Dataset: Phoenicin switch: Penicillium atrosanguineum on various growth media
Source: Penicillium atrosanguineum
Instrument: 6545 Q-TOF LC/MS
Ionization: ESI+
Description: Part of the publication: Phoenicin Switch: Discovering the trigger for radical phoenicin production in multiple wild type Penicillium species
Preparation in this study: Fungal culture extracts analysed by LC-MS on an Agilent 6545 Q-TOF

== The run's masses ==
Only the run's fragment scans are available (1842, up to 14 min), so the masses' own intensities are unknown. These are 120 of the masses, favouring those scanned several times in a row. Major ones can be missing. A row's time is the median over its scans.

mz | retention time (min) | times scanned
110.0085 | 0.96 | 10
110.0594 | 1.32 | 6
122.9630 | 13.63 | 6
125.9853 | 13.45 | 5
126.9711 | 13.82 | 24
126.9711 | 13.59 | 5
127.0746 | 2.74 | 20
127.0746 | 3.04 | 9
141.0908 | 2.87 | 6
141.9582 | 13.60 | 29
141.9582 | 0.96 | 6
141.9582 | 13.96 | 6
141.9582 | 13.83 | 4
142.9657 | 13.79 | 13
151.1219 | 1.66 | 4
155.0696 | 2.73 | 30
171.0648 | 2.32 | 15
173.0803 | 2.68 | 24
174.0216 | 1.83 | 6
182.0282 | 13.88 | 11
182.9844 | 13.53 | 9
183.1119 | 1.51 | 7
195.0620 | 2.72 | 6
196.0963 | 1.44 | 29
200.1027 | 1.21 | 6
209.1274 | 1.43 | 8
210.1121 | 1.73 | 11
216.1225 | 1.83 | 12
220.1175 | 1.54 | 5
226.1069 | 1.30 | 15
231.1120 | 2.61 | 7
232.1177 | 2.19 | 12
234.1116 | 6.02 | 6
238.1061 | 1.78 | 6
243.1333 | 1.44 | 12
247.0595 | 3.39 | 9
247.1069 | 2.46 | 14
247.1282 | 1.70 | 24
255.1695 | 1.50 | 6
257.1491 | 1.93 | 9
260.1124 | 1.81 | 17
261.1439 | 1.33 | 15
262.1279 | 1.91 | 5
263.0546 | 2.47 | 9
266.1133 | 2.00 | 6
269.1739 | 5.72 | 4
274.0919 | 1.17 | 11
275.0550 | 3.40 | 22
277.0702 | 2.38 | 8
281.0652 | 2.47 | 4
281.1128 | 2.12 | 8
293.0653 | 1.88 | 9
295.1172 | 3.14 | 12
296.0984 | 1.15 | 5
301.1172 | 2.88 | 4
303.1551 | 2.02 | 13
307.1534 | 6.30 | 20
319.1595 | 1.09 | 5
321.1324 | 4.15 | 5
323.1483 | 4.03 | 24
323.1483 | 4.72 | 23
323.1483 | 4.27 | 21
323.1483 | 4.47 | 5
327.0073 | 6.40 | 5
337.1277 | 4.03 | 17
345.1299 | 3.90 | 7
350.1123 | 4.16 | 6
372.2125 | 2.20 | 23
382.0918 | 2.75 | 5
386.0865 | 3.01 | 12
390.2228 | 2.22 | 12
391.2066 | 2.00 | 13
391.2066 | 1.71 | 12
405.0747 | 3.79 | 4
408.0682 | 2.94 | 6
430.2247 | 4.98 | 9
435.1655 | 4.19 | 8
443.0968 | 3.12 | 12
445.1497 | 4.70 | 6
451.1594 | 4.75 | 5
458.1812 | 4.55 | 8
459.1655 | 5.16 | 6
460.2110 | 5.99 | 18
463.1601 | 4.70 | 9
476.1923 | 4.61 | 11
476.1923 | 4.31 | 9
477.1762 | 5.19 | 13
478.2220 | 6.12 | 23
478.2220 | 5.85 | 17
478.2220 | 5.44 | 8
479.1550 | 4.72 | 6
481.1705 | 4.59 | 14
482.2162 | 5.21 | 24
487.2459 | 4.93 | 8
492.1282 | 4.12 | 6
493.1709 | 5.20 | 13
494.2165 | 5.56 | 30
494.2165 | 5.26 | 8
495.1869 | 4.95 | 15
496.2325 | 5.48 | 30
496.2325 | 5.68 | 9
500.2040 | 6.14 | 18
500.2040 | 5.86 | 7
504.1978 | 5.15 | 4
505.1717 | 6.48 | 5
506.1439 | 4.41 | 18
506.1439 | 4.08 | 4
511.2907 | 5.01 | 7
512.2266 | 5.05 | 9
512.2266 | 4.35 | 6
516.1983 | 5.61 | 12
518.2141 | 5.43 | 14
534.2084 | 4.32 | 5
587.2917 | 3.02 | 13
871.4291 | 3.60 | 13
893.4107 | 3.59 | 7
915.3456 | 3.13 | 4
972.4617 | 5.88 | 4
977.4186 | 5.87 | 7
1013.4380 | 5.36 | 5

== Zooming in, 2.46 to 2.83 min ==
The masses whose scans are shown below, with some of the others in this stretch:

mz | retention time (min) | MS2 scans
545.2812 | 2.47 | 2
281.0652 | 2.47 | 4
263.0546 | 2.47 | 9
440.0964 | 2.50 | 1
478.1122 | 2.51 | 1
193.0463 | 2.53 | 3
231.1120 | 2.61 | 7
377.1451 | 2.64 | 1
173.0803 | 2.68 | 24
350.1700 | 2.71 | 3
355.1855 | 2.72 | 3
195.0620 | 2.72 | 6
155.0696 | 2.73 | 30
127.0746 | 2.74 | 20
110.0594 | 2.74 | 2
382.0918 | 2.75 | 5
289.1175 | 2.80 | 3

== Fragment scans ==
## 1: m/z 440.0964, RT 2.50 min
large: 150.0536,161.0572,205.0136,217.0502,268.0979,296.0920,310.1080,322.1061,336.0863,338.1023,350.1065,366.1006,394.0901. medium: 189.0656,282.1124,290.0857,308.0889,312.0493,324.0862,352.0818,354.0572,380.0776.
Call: Precursor loses C2H4O2 to 380.0776.

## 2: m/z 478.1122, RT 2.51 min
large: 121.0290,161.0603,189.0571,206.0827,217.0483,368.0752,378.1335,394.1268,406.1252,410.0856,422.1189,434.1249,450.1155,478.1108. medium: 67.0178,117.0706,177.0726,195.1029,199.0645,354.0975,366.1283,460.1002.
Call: Precursor loses CO2 to 434.1249. Low-mass fragments fit 117.0706 C9H9+.

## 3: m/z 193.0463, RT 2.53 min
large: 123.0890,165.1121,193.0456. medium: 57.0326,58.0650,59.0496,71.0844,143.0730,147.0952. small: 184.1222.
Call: Composition C8H10NaO4+; not identified further. This ion alone may not settle the call.

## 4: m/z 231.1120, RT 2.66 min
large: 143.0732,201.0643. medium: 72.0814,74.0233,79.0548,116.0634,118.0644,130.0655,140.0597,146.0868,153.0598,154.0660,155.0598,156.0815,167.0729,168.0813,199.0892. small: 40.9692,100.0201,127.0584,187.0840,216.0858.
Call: [M+H]+ of C13H14N2O2, probably Tetrahydroharman-3-carboxylic acid, CC1NC(C(=O)O)Cc2c1[nH]c1ccccc21. Estimated probability 0.76.
Chance of each structure for C13H14N2O2 [M+H]+: Tetrahydroharman-3-carboxylic acid, CC1NC(C(=O)O)Cc2c1[nH]c1ccccc21, p=0.76 | CC1c2c([nH]c3ccccc23)CNC1C(=O)O, p=0.06 | 2-amino-3-(2-methylidene-1H-quinolin-4-yl)propanoic acid, C=C1C=C(CC(N)C(=O)O)c2ccccc2N1, p=0.03 | not listed, p=0.15
Assigned peaks: m/z 168.0813 C12H10N+ (CH5NO2 lost) | m/z 167.0729 C12H9N+• | m/z 156.0815 C11H10N+ (C2H5NO2 lost) | m/z 155.0598 C10H7N2+ (C3H8O2 lost) | m/z 154.0660 C11H8N+ (C2H7NO2 lost) | m/z 143.0732 C10H9N+• | m/z 130.0655 C9H8N+ indolylmethyl (quinolinium) | m/z 118.0644 C8H8N+ | m/z 79.0548 C6H7+ | m/z 74.0233 C2H4NO2+ | m/z 72.0814 C4H10N+

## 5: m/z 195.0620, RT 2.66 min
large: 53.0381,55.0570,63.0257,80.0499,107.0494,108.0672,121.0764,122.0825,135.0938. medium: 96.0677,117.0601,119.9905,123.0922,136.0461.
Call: Composition C8H12NaO4+; not identified further. This ion alone may not settle the call. Some main peaks are unassigned, so the spectrum may be mixed.

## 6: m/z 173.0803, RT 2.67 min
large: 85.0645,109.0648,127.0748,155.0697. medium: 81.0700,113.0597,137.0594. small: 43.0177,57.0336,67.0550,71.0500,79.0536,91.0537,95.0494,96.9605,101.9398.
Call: C8H13O4+; most likely C8H12O4 as [M+H]+. No structure assigned. Estimated probability 0.97.
Assigned peaks: m/z 155.0697 C8H11O3+ (H2O lost) | m/z 137.0594 C8H9O2+ (2 H2O lost) | m/z 127.0748 C7H11O2+ (CH2O2 lost) | m/z 113.0597 C6H9O2+ (C2H4O2 lost) | m/z 109.0648 C7H9O+ (CH2O2 + H2O lost) | m/z 95.0494 C6H7O+ (C2H6O3 lost) | m/z 85.0645 C5H9O+ (C3H4O3 lost) | m/z 81.0700 C6H9+ (C2H4O4 lost) | m/z 71.0500 C4H7O+

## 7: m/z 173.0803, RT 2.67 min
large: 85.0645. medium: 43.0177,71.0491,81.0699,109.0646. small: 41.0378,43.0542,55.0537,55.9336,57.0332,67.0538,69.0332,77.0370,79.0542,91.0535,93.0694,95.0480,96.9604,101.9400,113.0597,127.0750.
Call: Composition C8H13O4+; not identified further. Estimated probability 1.00.
Assigned peaks: m/z 113.0597 C6H9O2+ (C2H4O2 lost) | m/z 109.0646 C7H9O+ (CH2O2 + H2O lost) | m/z 85.0645 C5H9O+ (C3H4O3 lost) | m/z 81.0699 C6H9+ (C2H4O4 lost) | m/z 79.0542 C6H7+ (C2H6O4 lost) | m/z 71.0491 C4H7O+ | m/z 67.0538 C5H7+ | m/z 43.0177 C2H3O+

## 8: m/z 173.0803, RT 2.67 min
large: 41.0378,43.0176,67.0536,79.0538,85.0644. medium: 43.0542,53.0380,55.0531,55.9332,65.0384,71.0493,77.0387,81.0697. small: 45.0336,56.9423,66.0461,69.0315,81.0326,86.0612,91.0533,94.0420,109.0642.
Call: C8H13O4+; most likely C8H12O4 as [M+H]+. No structure assigned. Estimated probability 0.99.
Assigned peaks: m/z 91.0533 C7H7+ | m/z 85.0644 C5H9O+ (C3H4O3 lost) | m/z 81.0697 C6H9+ (C2H4O4 lost) | m/z 79.0538 C6H7+ (C2H6O4 lost) | m/z 77.0387 C6H5+ | m/z 71.0493 C4H7O+ | m/z 67.0536 C5H7+ | m/z 65.0384 C5H5+ | m/z 53.0380 C4H5+ | m/z 43.0542 C3H7+ | m/z 43.0176 C2H3O+ | m/z 41.0378 C3H5+

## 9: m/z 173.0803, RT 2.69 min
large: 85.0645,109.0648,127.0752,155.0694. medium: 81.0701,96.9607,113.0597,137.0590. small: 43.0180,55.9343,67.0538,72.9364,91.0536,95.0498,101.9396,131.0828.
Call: C8H13O4+; most likely C8H12O4 as [M+H]+. No structure assigned. Estimated probability 0.97.
Assigned peaks: m/z 155.0694 C8H11O3+ (H2O lost) | m/z 137.0590 C8H9O2+ (2 H2O lost) | m/z 127.0752 C7H11O2+ (CH2O2 lost) | m/z 113.0597 C6H9O2+ (C2H4O2 lost) | m/z 109.0648 C7H9O+ (CH2O2 + H2O lost) | m/z 85.0645 C5H9O+ (C3H4O3 lost) | m/z 81.0701 C6H9+ (C2H4O4 lost) | m/z 43.0180 C2H3O+

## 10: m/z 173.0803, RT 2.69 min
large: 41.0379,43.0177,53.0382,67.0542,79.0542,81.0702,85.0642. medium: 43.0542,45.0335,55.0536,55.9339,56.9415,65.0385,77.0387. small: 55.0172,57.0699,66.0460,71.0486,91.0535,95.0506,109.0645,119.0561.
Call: C8H13O4+; most likely C8H12O4 as [M+H]+. No structure assigned. Estimated probability 0.99.
Assigned peaks: m/z 109.0645 C7H9O+ (CH2O2 + H2O lost) | m/z 91.0535 C7H7+ | m/z 85.0642 C5H9O+ (C3H4O3 lost) | m/z 81.0702 C6H9+ (C2H4O4 lost) | m/z 79.0542 C6H7+ (C2H6O4 lost) | m/z 77.0387 C6H5+ | m/z 71.0486 C4H7O+ | m/z 67.0542 C5H7+ | m/z 65.0385 C5H5+ | m/z 57.0699 C4H9+ | m/z 55.0536 C4H7+ | m/z 55.0172 C3H3O+ | m/z 53.0382 C4H5+ | m/z 45.0335 C2H5O+ | m/z 43.0542 C3H7+ | m/z 43.0177 C2H3O+ | m/z 41.0379 C3H5+

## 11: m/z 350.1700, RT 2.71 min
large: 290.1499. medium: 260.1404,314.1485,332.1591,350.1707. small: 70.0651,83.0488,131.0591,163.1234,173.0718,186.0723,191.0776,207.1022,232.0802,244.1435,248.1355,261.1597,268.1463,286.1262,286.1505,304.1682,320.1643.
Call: Tentative composition C17H24N3O5+. Estimated probability 0.51.
Assigned peaks: m/z 350.1707 C17H24N3O5+ (precursor) | m/z 332.1591 C17H22N3O4+ (H2O lost) | m/z 314.1485 C17H20N3O3+ (2 H2O lost) | m/z 290.1499 C15H20N3O3+ (C2H4O2 lost) | m/z 260.1404 C14H18N3O2+ (C3H6O3 lost) | m/z 244.1435 C14H18N3O+ | m/z 173.0718 C10H9N2O+

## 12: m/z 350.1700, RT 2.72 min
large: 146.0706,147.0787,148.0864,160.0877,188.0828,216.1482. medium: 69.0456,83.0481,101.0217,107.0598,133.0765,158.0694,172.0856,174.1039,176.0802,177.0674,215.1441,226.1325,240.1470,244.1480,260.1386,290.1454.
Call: C17H24N3O5+; most likely C17H23N3O5 as [M+H]+. No structure assigned. A better scan would help confirm this. Estimated probability 0.89.
Assigned peaks: m/z 260.1386 C14H18N3O2+ (C3H6O3 lost) | m/z 240.1470 C12H20N2O3+• | m/z 226.1325 C11H18N2O3+• | m/z 215.1441 C15H19O+ | m/z 188.0828 C10H10N3O+ | m/z 160.0877 C9H10N3+ | m/z 148.0864 C8H10N3+ | m/z 147.0787 C8H9N3+• | m/z 146.0706 C8H8N3+ | m/z 133.0765 C8H9N2+ | m/z 107.0598 C6H7N2+ | m/z 69.0456 C3H5N2+

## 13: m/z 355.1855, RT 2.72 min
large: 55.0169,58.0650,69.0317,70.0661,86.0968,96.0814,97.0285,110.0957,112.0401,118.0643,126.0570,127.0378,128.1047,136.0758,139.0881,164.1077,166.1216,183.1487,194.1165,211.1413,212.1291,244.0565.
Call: Tentative composition C17H27N2O6+. A better scan would help confirm this. Estimated probability 0.85.
Chance of each structure for C17H26N2O6 [M+H]+: CC(C)CC1C(=O)N2CCCC2C2(O)OC(C(=O)O)(C(C)C)C(=O)N12, p=0.14 | CC(C)CC(C(=O)O)N1CC2OC(C(=O)N3CCCCC3)C(O2)C1=O, p=0.05 | not listed, p=0.81
Assigned peaks: m/z 212.1291 C11H18NO3+ | m/z 194.1165 C11H16NO2+ | m/z 183.1487 C10H19N2O+ | m/z 164.1077 C10H14NO+ | m/z 136.0758 C8H10NO+ | m/z 118.0643 C8H8N+ | m/z 112.0401 C5H6NO2+ | m/z 110.0957 C7H12N+ | m/z 97.0285 C5H5O2+ | m/z 96.0814 C6H10N+ | m/z 86.0968 C5H12N+ | m/z 70.0661 C4H8N+ | m/z 58.0650 C3H8N+ | m/z 55.0169 C3H3O+

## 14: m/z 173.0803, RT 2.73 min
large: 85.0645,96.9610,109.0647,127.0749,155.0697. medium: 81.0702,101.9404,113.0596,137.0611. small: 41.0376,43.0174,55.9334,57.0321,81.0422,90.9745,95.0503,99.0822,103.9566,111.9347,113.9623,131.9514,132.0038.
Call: C8H13O4+; most likely C8H12O4 as [M+H]+. No structure assigned. Estimated probability 0.97.
Assigned peaks: m/z 155.0697 C8H11O3+ (H2O lost) | m/z 127.0749 C7H11O2+ (CH2O2 lost) | m/z 113.0596 C6H9O2+ (C2H4O2 lost) | m/z 109.0647 C7H9O+ (CH2O2 + H2O lost) | m/z 85.0645 C5H9O+ (C3H4O3 lost) | m/z 81.0702 C6H9+ (C2H4O4 lost)

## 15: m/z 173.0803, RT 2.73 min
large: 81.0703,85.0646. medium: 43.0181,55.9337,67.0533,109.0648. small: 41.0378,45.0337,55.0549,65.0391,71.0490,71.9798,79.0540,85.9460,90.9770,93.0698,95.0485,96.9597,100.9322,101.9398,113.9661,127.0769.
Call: C8H13O4+; most likely C8H12O4 as [M+H]+. No structure assigned. Estimated probability 0.98.
Assigned peaks: m/z 109.0648 C7H9O+ (CH2O2 + H2O lost) | m/z 95.0485 C6H7O+ (C2H6O3 lost) | m/z 85.0646 C5H9O+ (C3H4O3 lost) | m/z 81.0703 C6H9+ (C2H4O4 lost) | m/z 79.0540 C6H7+ (C2H6O4 lost) | m/z 67.0533 C5H7+ | m/z 43.0181 C2H3O+

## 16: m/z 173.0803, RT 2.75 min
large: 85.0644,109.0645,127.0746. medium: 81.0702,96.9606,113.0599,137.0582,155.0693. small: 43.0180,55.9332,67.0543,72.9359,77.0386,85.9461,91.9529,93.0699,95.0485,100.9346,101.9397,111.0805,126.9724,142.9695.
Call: C8H13O4+; most likely C8H12O4 as [M+H]+. No structure assigned. Estimated probability 0.97.
Assigned peaks: m/z 127.0746 C7H11O2+ (CH2O2 lost) | m/z 113.0599 C6H9O2+ (C2H4O2 lost) | m/z 109.0645 C7H9O+ (CH2O2 + H2O lost) | m/z 85.0644 C5H9O+ (C3H4O3 lost) | m/z 81.0702 C6H9+ (C2H4O4 lost) | m/z 43.0180 C2H3O+

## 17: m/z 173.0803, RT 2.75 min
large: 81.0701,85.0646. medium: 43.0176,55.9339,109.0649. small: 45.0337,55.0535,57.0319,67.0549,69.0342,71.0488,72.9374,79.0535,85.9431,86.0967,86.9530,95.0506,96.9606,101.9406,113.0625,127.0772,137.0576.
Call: C8H13O4+; most likely C8H12O4 as [M+H]+. No structure assigned. Estimated probability 0.98.
Assigned peaks: m/z 109.0649 C7H9O+ (CH2O2 + H2O lost) | m/z 85.0646 C5H9O+ (C3H4O3 lost) | m/z 81.0701 C6H9+ (C2H4O4 lost) | m/z 79.0535 C6H7+ (C2H6O4 lost) | m/z 71.0488 C4H7O+ | m/z 67.0549 C5H7+ | m/z 43.0176 C2H3O+

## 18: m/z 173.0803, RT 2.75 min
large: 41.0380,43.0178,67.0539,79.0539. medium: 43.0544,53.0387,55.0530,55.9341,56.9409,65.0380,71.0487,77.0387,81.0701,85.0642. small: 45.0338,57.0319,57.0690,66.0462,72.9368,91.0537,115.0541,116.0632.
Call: C8H13O4+; most likely C8H12O4 as [M+H]+. No structure assigned. Estimated probability 0.99.
Assigned peaks: m/z 91.0537 C7H7+ | m/z 85.0642 C5H9O+ (C3H4O3 lost) | m/z 81.0701 C6H9+ (C2H4O4 lost) | m/z 79.0539 C6H7+ (C2H6O4 lost) | m/z 77.0387 C6H5+ | m/z 71.0487 C4H7O+ | m/z 67.0539 C5H7+ | m/z 65.0380 C5H5+ | m/z 53.0387 C4H5+ | m/z 45.0338 C2H5O+ | m/z 43.0544 C3H7+ | m/z 43.0178 C2H3O+ | m/z 41.0380 C3H5+

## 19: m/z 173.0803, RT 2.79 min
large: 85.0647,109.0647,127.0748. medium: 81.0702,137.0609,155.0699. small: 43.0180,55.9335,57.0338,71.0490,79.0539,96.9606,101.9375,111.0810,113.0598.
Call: C8H13O4+; most likely C8H12O4 as [M+H]+. No structure assigned. Estimated probability 0.97.
Assigned peaks: m/z 155.0699 C8H11O3+ (H2O lost) | m/z 137.0609 C8H9O2+ (2 H2O lost) | m/z 127.0748 C7H11O2+ (CH2O2 lost) | m/z 113.0598 C6H9O2+ (C2H4O2 lost) | m/z 109.0647 C7H9O+ (CH2O2 + H2O lost) | m/z 85.0647 C5H9O+ (C3H4O3 lost) | m/z 81.0702 C6H9+ (C2H4O4 lost) | m/z 43.0180 C2H3O+

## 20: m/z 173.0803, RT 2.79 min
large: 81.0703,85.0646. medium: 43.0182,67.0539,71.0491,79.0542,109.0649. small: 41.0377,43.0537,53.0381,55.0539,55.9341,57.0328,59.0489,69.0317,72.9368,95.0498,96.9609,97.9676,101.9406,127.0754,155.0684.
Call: Composition C8H13O4+; not identified further. Estimated probability 1.00.
Assigned peaks: m/z 127.0754 C7H11O2+ (CH2O2 lost) | m/z 109.0649 C7H9O+ (CH2O2 + H2O lost) | m/z 85.0646 C5H9O+ (C3H4O3 lost) | m/z 81.0703 C6H9+ (C2H4O4 lost) | m/z 79.0542 C6H7+ (C2H6O4 lost) | m/z 71.0491 C4H7O+ | m/z 67.0539 C5H7+ | m/z 55.0539 C4H7+ | m/z 43.0537 C3H7+ | m/z 43.0182 C2H3O+

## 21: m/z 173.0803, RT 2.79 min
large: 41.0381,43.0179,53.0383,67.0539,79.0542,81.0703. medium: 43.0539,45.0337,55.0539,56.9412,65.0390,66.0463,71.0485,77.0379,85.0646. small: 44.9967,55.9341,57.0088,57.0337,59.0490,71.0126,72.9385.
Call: C8H13O4+; most likely C8H12O4 as [M+H]+. No structure assigned. Estimated probability 0.98.
Assigned peaks: m/z 85.0646 C5H9O+ (C3H4O3 lost) | m/z 81.0703 C6H9+ (C2H4O4 lost) | m/z 79.0542 C6H7+ (C2H6O4 lost) | m/z 77.0379 C6H5+ | m/z 71.0485 C4H7O+ | m/z 71.0126 C3H3O2+ | m/z 67.0539 C5H7+ | m/z 65.0390 C5H5+ | m/z 59.0490 C3H7O+ | m/z 57.0337 C3H5O+ | m/z 55.0539 C4H7+ | m/z 53.0383 C4H5+ | m/z 45.0337 C2H5O+ | m/z 44.9967 CHO2+ | m/z 43.0539 C3H7+ | m/z 43.0179 C2H3O+ | m/z 41.0381 C3H5+

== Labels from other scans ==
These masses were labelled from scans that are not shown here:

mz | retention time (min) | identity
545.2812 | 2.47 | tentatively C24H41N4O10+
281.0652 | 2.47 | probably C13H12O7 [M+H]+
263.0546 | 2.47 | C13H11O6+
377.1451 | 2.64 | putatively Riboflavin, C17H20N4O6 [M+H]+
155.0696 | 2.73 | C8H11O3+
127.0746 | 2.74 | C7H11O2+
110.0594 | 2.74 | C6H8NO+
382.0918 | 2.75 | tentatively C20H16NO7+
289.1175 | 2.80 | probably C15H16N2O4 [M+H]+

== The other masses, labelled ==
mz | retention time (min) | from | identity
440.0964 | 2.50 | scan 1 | not assigned
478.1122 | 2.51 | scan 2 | not assigned
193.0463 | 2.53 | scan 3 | probably C8H10NaO4+
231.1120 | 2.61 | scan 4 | likely Tetrahydroharman-3-carboxylic acid, C13H14N2O2 [M+H]+
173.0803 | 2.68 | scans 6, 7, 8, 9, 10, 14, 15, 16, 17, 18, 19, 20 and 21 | probably C8H12O4 [M+H]+
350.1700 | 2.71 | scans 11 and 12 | probably C17H23N3O5 [M+H]+
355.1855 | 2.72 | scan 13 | tentatively C17H27N2O6+
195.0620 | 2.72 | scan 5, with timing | probably [M+Na]+ of the molecule that gives 173.0803 (C8H12O4)

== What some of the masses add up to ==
- At 2.68 min, 2 masses probably come from one molecule, C8H12O4: 173.0803 [M+H]+ and 195.0620 [M+Na]+.